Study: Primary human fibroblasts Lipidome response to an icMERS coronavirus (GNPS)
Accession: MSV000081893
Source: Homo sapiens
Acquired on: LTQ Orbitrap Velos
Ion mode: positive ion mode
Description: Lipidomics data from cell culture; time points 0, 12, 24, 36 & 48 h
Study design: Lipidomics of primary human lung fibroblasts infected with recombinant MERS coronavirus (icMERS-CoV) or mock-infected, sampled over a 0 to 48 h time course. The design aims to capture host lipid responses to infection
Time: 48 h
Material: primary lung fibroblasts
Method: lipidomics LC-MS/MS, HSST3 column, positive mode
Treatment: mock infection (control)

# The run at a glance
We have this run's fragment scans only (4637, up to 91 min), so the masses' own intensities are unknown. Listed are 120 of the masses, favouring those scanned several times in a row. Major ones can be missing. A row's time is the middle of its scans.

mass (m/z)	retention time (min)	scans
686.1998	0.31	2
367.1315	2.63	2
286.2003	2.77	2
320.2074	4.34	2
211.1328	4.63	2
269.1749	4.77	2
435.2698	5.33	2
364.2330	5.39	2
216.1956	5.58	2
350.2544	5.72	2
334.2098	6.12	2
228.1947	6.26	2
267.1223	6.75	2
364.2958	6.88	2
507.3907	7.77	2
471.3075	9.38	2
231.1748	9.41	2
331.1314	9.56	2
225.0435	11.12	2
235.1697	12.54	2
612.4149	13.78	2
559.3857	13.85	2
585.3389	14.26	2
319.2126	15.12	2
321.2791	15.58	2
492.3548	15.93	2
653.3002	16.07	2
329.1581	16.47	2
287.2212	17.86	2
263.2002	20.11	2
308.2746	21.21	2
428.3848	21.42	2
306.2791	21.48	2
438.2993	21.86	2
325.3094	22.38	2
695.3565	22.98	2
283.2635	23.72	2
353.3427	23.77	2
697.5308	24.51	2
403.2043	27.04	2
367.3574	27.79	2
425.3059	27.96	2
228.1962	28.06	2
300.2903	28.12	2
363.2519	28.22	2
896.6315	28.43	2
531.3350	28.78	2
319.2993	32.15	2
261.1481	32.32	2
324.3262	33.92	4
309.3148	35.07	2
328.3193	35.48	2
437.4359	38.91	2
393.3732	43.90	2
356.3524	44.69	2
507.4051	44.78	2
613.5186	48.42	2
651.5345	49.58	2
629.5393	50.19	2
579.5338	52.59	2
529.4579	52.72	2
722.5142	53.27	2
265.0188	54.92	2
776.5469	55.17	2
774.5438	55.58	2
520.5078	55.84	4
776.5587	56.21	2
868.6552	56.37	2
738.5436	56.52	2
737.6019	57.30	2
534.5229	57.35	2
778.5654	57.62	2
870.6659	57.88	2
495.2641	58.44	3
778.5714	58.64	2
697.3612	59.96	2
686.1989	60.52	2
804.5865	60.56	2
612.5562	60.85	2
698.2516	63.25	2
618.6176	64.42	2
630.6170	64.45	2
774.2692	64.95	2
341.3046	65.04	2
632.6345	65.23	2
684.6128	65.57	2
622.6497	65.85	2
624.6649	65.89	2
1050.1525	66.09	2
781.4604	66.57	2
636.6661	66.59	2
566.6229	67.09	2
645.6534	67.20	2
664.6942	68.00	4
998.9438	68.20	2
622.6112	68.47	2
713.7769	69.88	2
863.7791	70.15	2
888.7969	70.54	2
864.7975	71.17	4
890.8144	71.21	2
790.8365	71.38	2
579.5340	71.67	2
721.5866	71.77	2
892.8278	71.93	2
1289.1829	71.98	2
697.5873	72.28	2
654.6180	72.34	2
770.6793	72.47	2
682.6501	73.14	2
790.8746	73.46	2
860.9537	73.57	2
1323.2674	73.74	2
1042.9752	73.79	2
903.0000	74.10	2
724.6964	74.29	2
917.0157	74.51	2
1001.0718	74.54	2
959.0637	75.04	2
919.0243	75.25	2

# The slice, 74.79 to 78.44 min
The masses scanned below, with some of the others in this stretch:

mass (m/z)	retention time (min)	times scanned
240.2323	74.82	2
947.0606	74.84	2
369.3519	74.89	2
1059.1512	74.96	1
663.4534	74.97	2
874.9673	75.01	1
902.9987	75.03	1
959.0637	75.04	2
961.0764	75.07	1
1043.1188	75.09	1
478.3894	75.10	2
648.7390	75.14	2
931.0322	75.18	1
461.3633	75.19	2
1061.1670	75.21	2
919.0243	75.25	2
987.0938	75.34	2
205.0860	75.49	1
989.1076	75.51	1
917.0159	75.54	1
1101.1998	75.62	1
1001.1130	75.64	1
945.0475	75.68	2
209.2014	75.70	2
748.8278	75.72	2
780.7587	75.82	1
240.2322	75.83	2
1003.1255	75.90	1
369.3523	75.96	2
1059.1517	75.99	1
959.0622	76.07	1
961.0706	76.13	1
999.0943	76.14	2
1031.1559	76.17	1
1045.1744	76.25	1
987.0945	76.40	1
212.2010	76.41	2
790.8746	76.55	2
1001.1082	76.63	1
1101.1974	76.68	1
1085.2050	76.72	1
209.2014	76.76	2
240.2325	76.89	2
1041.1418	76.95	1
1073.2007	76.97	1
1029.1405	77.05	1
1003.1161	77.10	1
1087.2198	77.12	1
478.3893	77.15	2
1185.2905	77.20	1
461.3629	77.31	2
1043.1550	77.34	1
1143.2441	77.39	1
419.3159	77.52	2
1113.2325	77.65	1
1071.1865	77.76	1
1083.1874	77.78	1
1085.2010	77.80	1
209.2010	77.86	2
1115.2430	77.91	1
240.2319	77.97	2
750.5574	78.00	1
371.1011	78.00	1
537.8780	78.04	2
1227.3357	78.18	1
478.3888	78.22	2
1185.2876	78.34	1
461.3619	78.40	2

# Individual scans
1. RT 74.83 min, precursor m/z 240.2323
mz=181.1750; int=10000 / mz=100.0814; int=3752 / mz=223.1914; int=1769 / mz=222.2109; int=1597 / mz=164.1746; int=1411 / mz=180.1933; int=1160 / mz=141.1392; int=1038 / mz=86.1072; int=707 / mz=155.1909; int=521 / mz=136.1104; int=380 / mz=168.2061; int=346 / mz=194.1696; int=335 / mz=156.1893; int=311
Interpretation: Best ion formula, uncertain: C15H30NO+. A better scan would help confirm this. Some main peaks are unassigned, so the spectrum may be mixed.

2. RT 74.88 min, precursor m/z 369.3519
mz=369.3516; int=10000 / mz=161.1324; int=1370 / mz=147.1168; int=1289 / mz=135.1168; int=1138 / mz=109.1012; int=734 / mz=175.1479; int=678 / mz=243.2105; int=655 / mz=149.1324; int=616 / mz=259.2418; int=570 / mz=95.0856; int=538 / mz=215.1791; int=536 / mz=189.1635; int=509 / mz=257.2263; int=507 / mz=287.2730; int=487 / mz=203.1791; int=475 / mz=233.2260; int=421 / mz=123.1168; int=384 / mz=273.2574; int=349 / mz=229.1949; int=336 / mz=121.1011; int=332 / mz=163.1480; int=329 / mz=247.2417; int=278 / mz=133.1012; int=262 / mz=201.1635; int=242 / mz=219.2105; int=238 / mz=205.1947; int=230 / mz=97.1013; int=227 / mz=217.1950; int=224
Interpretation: The ion is C27H45+. Estimated probability 1.00. Class: Steroids and steroid derivatives.
Peak formulas, by exact mass:
  95.0856 C7H11+
  97.1013 C7H13+
  109.1012 C8H13+
  121.1011 C9H13+
  123.1168 C9H15+
  133.1012 C10H13+
  135.1168 C10H15+
  147.1168 C11H15+
  149.1324 C11H17+
  161.1324 C12H17+
  163.1480 C12H19+
  175.1479 C13H19+ (loss of C14H26)
  189.1635 C14H21+ (loss of C13H24)
  201.1635 C15H21+ (loss of C12H24)
  203.1791 C15H23+ (loss of C12H22)
  205.1947 C15H25+ (loss of C12H20)
  215.1791 C16H23+ (loss of C11H22)
  217.1950 C16H25+ (loss of C11H20)
  219.2105 C16H27+ (loss of C11H18)
  229.1949 C17H25+ (loss of C10H20)
  233.2260 C17H29+ (loss of C10H16)
  243.2105 C18H27+ (loss of C9H18)
  247.2417 C18H31+ (loss of C9H14)
  257.2263 C19H29+ (loss of C8H16)
  259.2418 C19H31+ (loss of C8H14)
  273.2574 C20H33+ (loss of C7H12)
  287.2730 C21H35+ (loss of C6H10)
  369.3516 C27H45+ precursor

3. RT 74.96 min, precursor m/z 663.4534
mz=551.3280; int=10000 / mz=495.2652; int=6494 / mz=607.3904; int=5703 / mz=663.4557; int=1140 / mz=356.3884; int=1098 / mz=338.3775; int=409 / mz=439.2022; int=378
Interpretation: Likely Tris(2,4-di-tert-butylphenyl)phosphate, CC(C)(C)c1ccc(OP(=O)(Oc2ccc(C(C)(C)C)cc2C(C)(C)C)Oc2ccc(C(C)(C)C)cc2C(C)(C)C)c(C(C)(C)C)c1 or a close isomer (C42H63O4P, [M+H]+). Estimated probability 0.74.
Peak formulas, by exact mass:
  495.2652 C30H40O4P+ (loss of C12H24)
  551.3280 C34H48O4P+ (loss of C8H16)
  607.3904 C38H56O4P+ (loss of C4H8)
  663.4557 C42H64O4P+ precursor
Ranked candidates for C42H63O4P [M+H]+:
  Tris(2,4-di-tert-butylphenyl)phosphate, CC(C)(C)c1ccc(OP(=O)(Oc2ccc(C(C)(C)C)cc2C(C)(C)C)Oc2ccc(C(C)(C)C)cc2C(C)(C)C)c(C(C)(C)C)c1 49%
  tris(3,5-ditert-butylphenyl) phosphate, CC(C)(C)c1cc(OP(=O)(Oc2cc(C(C)(C)C)cc(C(C)(C)C)c2)Oc2cc(C(C)(C)C)cc(C(C)(C)C)c2)cc(C(C)(C)C)c1 4%
  something else 47%

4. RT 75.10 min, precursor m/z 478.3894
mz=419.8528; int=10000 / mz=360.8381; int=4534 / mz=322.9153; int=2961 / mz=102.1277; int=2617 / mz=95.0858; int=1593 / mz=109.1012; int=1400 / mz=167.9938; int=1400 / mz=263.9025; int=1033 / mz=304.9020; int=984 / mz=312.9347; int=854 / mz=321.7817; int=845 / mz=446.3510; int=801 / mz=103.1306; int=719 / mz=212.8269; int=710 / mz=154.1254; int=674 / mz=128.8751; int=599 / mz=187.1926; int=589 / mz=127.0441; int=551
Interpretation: Best ion formula, uncertain: C29H52NO4+. A better scan would help confirm this.

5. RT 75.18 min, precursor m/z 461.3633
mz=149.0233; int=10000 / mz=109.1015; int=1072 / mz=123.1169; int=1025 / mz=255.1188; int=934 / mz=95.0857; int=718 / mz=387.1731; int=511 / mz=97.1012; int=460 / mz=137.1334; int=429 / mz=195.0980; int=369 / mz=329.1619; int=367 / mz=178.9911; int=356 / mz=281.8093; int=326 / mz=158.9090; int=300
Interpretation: Best ion formula, uncertain: C29H49O4+. A better scan would help confirm this. Estimated probability 0.70.
Peak formulas, by exact mass:
  95.0857 C7H11+
  97.1012 C7H13+
  109.1015 C8H13+
  123.1169 C9H15+
  137.1334 C10H17+
  149.0233 C8H5O3+
Ranked candidates for C29H48O4 [M+H]+:
  1-O-decyl 2-O-undecyl benzene-1,2-dicarboxylate, CCCCCCCCCCCOC(=O)c1ccccc1C(=O)OCCCCCCCCCC 11%
  something else 89%

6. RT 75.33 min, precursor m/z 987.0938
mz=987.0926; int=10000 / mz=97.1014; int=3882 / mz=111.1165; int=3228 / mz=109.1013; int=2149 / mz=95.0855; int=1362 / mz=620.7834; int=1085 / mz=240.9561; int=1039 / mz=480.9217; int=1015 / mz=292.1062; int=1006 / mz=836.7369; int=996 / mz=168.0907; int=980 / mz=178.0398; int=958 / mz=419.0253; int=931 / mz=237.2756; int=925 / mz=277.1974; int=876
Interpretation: By mass alone: 111.1165 C8H15+, 97.1014 C7H13+. Formula: undetermined. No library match.

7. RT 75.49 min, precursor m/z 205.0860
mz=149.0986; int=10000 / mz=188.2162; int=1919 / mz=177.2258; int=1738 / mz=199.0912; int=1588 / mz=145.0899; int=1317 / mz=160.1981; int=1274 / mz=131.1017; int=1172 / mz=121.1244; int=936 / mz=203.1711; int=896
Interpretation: Best ion formula, uncertain: C12H13O3+. A better scan would help confirm this. Some main peaks are unassigned, so the spectrum may be mixed.

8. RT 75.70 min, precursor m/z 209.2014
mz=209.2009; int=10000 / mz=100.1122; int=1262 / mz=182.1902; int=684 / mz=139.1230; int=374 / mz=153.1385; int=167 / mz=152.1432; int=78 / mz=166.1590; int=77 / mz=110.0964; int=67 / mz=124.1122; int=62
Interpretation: Likely formula C13H24N2 ([M+H]+, ion C13H25N2+). Estimated probability 0.82.
Peak formulas, by exact mass:
  100.1122 C6H14N+ (loss of C7H11N)
  110.0964 C7H12N+ (loss of C6H13N)
  124.1122 C8H14N+ (loss of C5H11N)
  139.1230 C8H15N2+ (loss of C5H10)
  152.1432 C10H18N+ (loss of C3H7N)
  153.1385 C9H17N2+ (loss of C4H8)
  166.1590 C11H20N+ (loss of C2H5N)
  182.1902 C12H24N+ (loss of HCN)
  209.2009 C13H25N2+ precursor

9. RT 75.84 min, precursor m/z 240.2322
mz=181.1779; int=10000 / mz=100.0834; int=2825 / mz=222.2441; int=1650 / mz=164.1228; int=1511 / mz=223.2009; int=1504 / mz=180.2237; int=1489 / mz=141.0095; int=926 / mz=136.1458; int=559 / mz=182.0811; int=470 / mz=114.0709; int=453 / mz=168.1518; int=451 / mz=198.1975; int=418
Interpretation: Best ion formula, uncertain: C15H30NO+. A better scan would help confirm this. Some main peaks are unassigned, so the spectrum may be mixed.

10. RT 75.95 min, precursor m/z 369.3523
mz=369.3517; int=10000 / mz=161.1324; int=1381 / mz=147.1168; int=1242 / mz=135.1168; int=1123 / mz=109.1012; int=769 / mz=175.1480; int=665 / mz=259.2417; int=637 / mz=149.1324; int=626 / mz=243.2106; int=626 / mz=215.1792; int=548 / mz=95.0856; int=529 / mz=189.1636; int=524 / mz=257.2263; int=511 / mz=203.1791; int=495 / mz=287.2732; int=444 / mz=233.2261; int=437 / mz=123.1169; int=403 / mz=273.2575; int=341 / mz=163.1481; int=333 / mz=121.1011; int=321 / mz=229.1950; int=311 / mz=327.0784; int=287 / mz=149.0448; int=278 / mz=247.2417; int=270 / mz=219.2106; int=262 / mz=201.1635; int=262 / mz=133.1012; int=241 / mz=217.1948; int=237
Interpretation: The ion is C27H45+. Estimated probability 1.00. Class: Steroids and steroid derivatives.
Peak formulas, by exact mass:
  95.0856 C7H11+
  109.1012 C8H13+
  121.1011 C9H13+
  123.1169 C9H15+
  133.1012 C10H13+
  135.1168 C10H15+
  147.1168 C11H15+
  149.1324 C11H17+
  161.1324 C12H17+
  163.1481 C12H19+
  175.1480 C13H19+ (loss of C14H26)
  189.1636 C14H21+ (loss of C13H24)
  201.1635 C15H21+ (loss of C12H24)
  203.1791 C15H23+ (loss of C12H22)
  215.1792 C16H23+ (loss of C11H22)
  217.1948 C16H25+ (loss of C11H20)
  219.2106 C16H27+ (loss of C11H18)
  229.1950 C17H25+ (loss of C10H20)
  233.2261 C17H29+ (loss of C10H16)
  243.2106 C18H27+ (loss of C9H18)
  247.2417 C18H31+ (loss of C9H14)
  257.2263 C19H29+ (loss of C8H16)
  259.2417 C19H31+ (loss of C8H14)
  273.2575 C20H33+ (loss of C7H12)
  287.2732 C21H35+ (loss of C6H10)
  369.3517 C27H45+ precursor

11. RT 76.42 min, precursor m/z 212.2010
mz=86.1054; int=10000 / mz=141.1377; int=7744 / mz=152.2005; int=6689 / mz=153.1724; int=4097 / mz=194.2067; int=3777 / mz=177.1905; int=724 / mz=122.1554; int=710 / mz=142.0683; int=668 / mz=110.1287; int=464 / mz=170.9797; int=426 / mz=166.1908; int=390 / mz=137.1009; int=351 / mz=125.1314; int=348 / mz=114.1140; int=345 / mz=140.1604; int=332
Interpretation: Best ion formula, uncertain: C13H26NO+. A better scan would help confirm this. Some main peaks are unassigned, so the spectrum may be mixed.

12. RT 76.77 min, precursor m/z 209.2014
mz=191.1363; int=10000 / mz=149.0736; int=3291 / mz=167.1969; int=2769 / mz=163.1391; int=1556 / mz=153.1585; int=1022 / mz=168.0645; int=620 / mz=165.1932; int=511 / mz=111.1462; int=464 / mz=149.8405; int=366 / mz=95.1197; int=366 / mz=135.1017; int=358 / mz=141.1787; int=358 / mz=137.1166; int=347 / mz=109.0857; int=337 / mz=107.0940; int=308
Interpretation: The ion is C13H25N2+. A better scan would help confirm this. Some main peaks are unassigned, so the spectrum may be mixed.

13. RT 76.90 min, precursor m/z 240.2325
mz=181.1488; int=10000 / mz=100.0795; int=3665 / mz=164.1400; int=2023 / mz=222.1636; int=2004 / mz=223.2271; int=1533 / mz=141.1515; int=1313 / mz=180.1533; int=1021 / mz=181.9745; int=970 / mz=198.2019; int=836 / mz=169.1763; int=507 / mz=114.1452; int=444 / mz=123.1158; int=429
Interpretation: Best ion formula, uncertain: C15H30NO+. A better scan would help confirm this. Some main peaks are unassigned, so the spectrum may be mixed.

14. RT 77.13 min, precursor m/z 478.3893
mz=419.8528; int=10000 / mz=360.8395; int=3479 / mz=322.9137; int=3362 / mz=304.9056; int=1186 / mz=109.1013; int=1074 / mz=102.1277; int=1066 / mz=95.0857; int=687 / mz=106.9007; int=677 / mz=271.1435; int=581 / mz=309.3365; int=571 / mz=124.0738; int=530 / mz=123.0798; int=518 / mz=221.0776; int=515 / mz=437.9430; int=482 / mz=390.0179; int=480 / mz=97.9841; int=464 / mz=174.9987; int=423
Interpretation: Best ion formula, uncertain: C29H52NO4+. A better scan would help confirm this. Some main peaks are unassigned, so the spectrum may be mixed.

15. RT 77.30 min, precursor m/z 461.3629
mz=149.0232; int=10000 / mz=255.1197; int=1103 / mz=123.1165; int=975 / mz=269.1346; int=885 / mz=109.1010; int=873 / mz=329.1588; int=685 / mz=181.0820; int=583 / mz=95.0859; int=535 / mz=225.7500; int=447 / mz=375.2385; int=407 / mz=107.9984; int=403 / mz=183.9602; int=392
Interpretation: Likely formula C29H48O4 ([M+H]+, ion C29H49O4+). Estimated probability 0.91. Class: Benzene and substituted derivatives. A better scan would help confirm this.
Peak formulas, by exact mass:
  95.0859 C7H11+
  109.1010 C8H13+
  123.1165 C9H15+
  149.0232 C8H5O3+
Ranked candidates for C29H48O4 [M+H]+:
  1-O-decyl 2-O-undecyl benzene-1,2-dicarboxylate, CCCCCCCCCCCOC(=O)c1ccccc1C(=O)OCCCCCCCCCC 22%
  CCCCCCCCCCCCCCOC(=O)c1ccccc1C(=O)OC(C(C)C)C(C)C 4%
  2-O-heptan-2-yl 1-O-tetradecyl benzene-1,2-dicarboxylate, CCCCCCCCCCCCCCOC(=O)c1ccccc1C(=O)OC(C)CCCCC 3%
  1-O-decyl 2-O-(9-methyldecyl) benzene-1,2-dicarboxylate, CCCCCCCCCCOC(=O)c1ccccc1C(=O)OCCCCCCCCC(C)C 3%
  something else 68%

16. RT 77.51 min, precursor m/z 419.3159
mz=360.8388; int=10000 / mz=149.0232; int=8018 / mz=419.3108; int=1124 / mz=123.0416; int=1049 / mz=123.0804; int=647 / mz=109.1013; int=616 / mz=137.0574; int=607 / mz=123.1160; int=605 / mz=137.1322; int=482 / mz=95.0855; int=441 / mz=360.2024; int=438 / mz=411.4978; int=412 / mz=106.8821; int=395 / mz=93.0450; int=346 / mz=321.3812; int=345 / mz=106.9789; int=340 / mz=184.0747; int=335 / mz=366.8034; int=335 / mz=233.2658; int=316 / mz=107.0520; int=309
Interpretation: Likely formula C26H42O4 ([M+H]+, ion C26H43O4+).

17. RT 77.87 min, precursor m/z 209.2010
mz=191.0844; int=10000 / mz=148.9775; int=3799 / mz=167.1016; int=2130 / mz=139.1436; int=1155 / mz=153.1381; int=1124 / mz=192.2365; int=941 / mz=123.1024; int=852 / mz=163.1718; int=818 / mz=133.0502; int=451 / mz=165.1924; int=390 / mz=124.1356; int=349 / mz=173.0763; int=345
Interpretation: The ion is C13H25N2+. A better scan would help confirm this. Some main peaks are unassigned, so the spectrum may be mixed.

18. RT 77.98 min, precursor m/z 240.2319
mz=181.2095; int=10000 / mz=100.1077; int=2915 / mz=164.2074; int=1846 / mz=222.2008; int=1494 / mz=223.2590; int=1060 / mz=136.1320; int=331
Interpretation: Best ion formula, uncertain: C15H30NO+. A better scan would help confirm this. Some main peaks are unassigned, so the spectrum may be mixed.

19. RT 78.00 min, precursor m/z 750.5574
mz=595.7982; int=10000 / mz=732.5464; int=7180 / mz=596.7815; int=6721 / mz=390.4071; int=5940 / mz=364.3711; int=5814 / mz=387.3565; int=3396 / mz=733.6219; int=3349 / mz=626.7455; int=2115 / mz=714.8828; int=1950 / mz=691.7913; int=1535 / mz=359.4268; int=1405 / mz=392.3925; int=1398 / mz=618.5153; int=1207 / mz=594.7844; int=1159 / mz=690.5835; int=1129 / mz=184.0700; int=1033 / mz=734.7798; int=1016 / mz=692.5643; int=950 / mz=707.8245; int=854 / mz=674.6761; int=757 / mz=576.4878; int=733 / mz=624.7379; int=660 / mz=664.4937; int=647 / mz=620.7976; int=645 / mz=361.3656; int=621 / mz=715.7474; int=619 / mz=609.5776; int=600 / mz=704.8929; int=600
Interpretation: Losses from the precursor: H2O to 732.5464, C5H8O4 to 618.5153. Formula: undetermined. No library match.

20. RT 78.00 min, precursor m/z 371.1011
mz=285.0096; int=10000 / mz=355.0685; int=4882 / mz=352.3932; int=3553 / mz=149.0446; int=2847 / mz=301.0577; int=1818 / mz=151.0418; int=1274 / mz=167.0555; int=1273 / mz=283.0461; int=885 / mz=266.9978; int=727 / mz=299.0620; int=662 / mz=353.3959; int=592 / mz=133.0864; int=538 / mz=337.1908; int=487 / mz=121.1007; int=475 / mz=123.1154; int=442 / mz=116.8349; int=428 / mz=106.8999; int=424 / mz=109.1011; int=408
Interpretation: Reads as siloxane background ion. A better scan would help confirm this. Estimated probability 0.93.

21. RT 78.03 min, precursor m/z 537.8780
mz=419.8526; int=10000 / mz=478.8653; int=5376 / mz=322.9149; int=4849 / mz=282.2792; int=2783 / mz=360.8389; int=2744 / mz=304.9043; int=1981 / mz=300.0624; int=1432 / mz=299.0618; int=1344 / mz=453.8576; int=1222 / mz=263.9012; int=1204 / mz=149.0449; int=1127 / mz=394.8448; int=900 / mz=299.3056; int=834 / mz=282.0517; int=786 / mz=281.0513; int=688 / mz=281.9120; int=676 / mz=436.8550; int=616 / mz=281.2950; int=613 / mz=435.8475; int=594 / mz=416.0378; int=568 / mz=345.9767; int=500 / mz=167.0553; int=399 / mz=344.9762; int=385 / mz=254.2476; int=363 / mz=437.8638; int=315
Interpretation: Reads as inorganic or metal-containing ion. Estimated probability 0.80.

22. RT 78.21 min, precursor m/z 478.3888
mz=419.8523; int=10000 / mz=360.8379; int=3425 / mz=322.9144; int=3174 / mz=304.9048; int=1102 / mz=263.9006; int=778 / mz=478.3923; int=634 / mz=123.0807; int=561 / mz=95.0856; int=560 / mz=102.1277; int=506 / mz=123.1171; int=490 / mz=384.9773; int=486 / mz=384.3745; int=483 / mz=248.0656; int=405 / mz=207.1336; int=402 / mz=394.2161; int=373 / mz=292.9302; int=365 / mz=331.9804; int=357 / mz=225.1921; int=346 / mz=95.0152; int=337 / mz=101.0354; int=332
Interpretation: Best ion formula, uncertain: C29H52NO4+. A better scan would help confirm this. Some main peaks are unassigned, so the spectrum may be mixed.

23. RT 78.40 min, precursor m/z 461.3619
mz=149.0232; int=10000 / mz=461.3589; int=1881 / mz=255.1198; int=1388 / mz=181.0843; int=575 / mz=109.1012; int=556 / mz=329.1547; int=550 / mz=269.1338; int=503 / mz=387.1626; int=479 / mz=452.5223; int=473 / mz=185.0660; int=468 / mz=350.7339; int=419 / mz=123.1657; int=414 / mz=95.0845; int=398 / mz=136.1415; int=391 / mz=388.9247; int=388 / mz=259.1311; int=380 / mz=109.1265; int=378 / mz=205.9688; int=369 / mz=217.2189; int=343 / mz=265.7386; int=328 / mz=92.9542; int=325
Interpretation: Likely formula C29H48O4 ([M+H]+, ion C29H49O4+). Estimated probability 0.76. Class: Benzene and substituted derivatives. A better scan would help confirm this.
Peak formulas, by exact mass:
  109.1012 C8H13+
  149.0232 C8H5O3+
  181.0843 C10H13O3+
  461.3589 C29H49O4+ precursor
Ranked candidates for C29H48O4 [M+H]+:
  1-O-decyl 2-O-undecyl benzene-1,2-dicarboxylate, CCCCCCCCCCCOC(=O)c1ccccc1C(=O)OCCCCCCCCCC 11%
  2-henicosoxycarbonylbenzoic acid, CCCCCCCCCCCCCCCCCCCCCOC(=O)c1ccccc1C(=O)O 10%
  something else 79%

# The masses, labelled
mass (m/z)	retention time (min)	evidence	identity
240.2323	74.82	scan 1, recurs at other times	tentatively C15H30NO+ (the spectrum may be mixed) (perhaps background, or a peak's tail)
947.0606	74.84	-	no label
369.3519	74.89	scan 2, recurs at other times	C27H45+ (perhaps background, or a peak's tail)
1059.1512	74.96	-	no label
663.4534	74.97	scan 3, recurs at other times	likely Tris(2,4-di-tert-butylphenyl)phosphate or an isomer, C42H63O4P [M+H]+, usually a lab contaminant (perhaps background, or a peak's tail)
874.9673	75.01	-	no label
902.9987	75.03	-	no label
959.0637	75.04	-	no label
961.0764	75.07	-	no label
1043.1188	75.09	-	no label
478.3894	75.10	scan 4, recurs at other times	tentatively C29H52NO4+ (perhaps background, or a peak's tail)
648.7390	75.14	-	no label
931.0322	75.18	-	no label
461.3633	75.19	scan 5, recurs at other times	tentatively C29H49O4+ (perhaps background, or a peak's tail)
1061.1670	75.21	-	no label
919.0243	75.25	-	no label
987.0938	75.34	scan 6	no label
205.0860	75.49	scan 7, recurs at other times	tentatively C12H13O3+ (the spectrum may be mixed) (perhaps background, or a peak's tail)
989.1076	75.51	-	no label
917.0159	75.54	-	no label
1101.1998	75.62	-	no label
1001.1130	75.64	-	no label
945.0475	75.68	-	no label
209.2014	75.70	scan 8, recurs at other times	probably C13H24N2 [M+H]+ (perhaps background, or a peak's tail)
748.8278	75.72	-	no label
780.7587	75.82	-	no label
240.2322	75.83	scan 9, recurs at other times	tentatively C15H30NO+ (the spectrum may be mixed) (perhaps background, or a peak's tail)
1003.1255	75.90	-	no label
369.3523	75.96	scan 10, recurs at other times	C27H45+ (perhaps background, or a peak's tail)
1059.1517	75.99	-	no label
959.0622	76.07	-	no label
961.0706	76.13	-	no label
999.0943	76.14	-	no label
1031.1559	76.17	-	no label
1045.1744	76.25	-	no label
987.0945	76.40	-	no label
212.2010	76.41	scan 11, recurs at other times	tentatively C13H26NO+ (the spectrum may be mixed) (perhaps background, or a peak's tail)
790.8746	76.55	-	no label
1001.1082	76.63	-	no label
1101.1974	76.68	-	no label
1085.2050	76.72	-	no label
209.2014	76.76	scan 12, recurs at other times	probably C13H25N2+ (the spectrum may be mixed) (perhaps background, or a peak's tail)
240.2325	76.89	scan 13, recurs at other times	tentatively C15H30NO+ (the spectrum may be mixed) (perhaps background, or a peak's tail)
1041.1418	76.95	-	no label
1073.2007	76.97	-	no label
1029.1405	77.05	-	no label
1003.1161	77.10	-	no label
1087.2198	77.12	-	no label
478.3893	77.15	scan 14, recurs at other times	tentatively C29H52NO4+ (the spectrum may be mixed) (perhaps background, or a peak's tail)
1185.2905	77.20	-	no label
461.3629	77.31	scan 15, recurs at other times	probably C29H48O4 [M+H]+ (perhaps background, or a peak's tail)
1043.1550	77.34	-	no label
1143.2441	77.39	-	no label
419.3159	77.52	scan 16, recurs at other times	probably C26H42O4 [M+H]+ (perhaps background, or a peak's tail)
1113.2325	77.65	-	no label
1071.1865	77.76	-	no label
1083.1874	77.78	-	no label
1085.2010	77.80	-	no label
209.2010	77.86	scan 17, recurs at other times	probably C13H25N2+ (the spectrum may be mixed) (perhaps background, or a peak's tail)
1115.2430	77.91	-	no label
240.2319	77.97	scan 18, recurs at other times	tentatively C15H30NO+ (the spectrum may be mixed) (perhaps background, or a peak's tail)
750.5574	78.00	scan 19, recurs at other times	no label (perhaps background, or a peak's tail)
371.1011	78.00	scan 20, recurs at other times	probably a siloxane background ion (perhaps background, or a peak's tail)
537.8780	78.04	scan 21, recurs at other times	probably an inorganic or metal-containing ion (perhaps background, or a peak's tail)
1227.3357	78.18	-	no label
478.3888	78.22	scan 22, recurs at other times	tentatively C29H52NO4+ (the spectrum may be mixed) (perhaps background, or a peak's tail)
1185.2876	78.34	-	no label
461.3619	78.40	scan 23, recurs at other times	probably C29H48O4 [M+H]+ (perhaps background, or a peak's tail)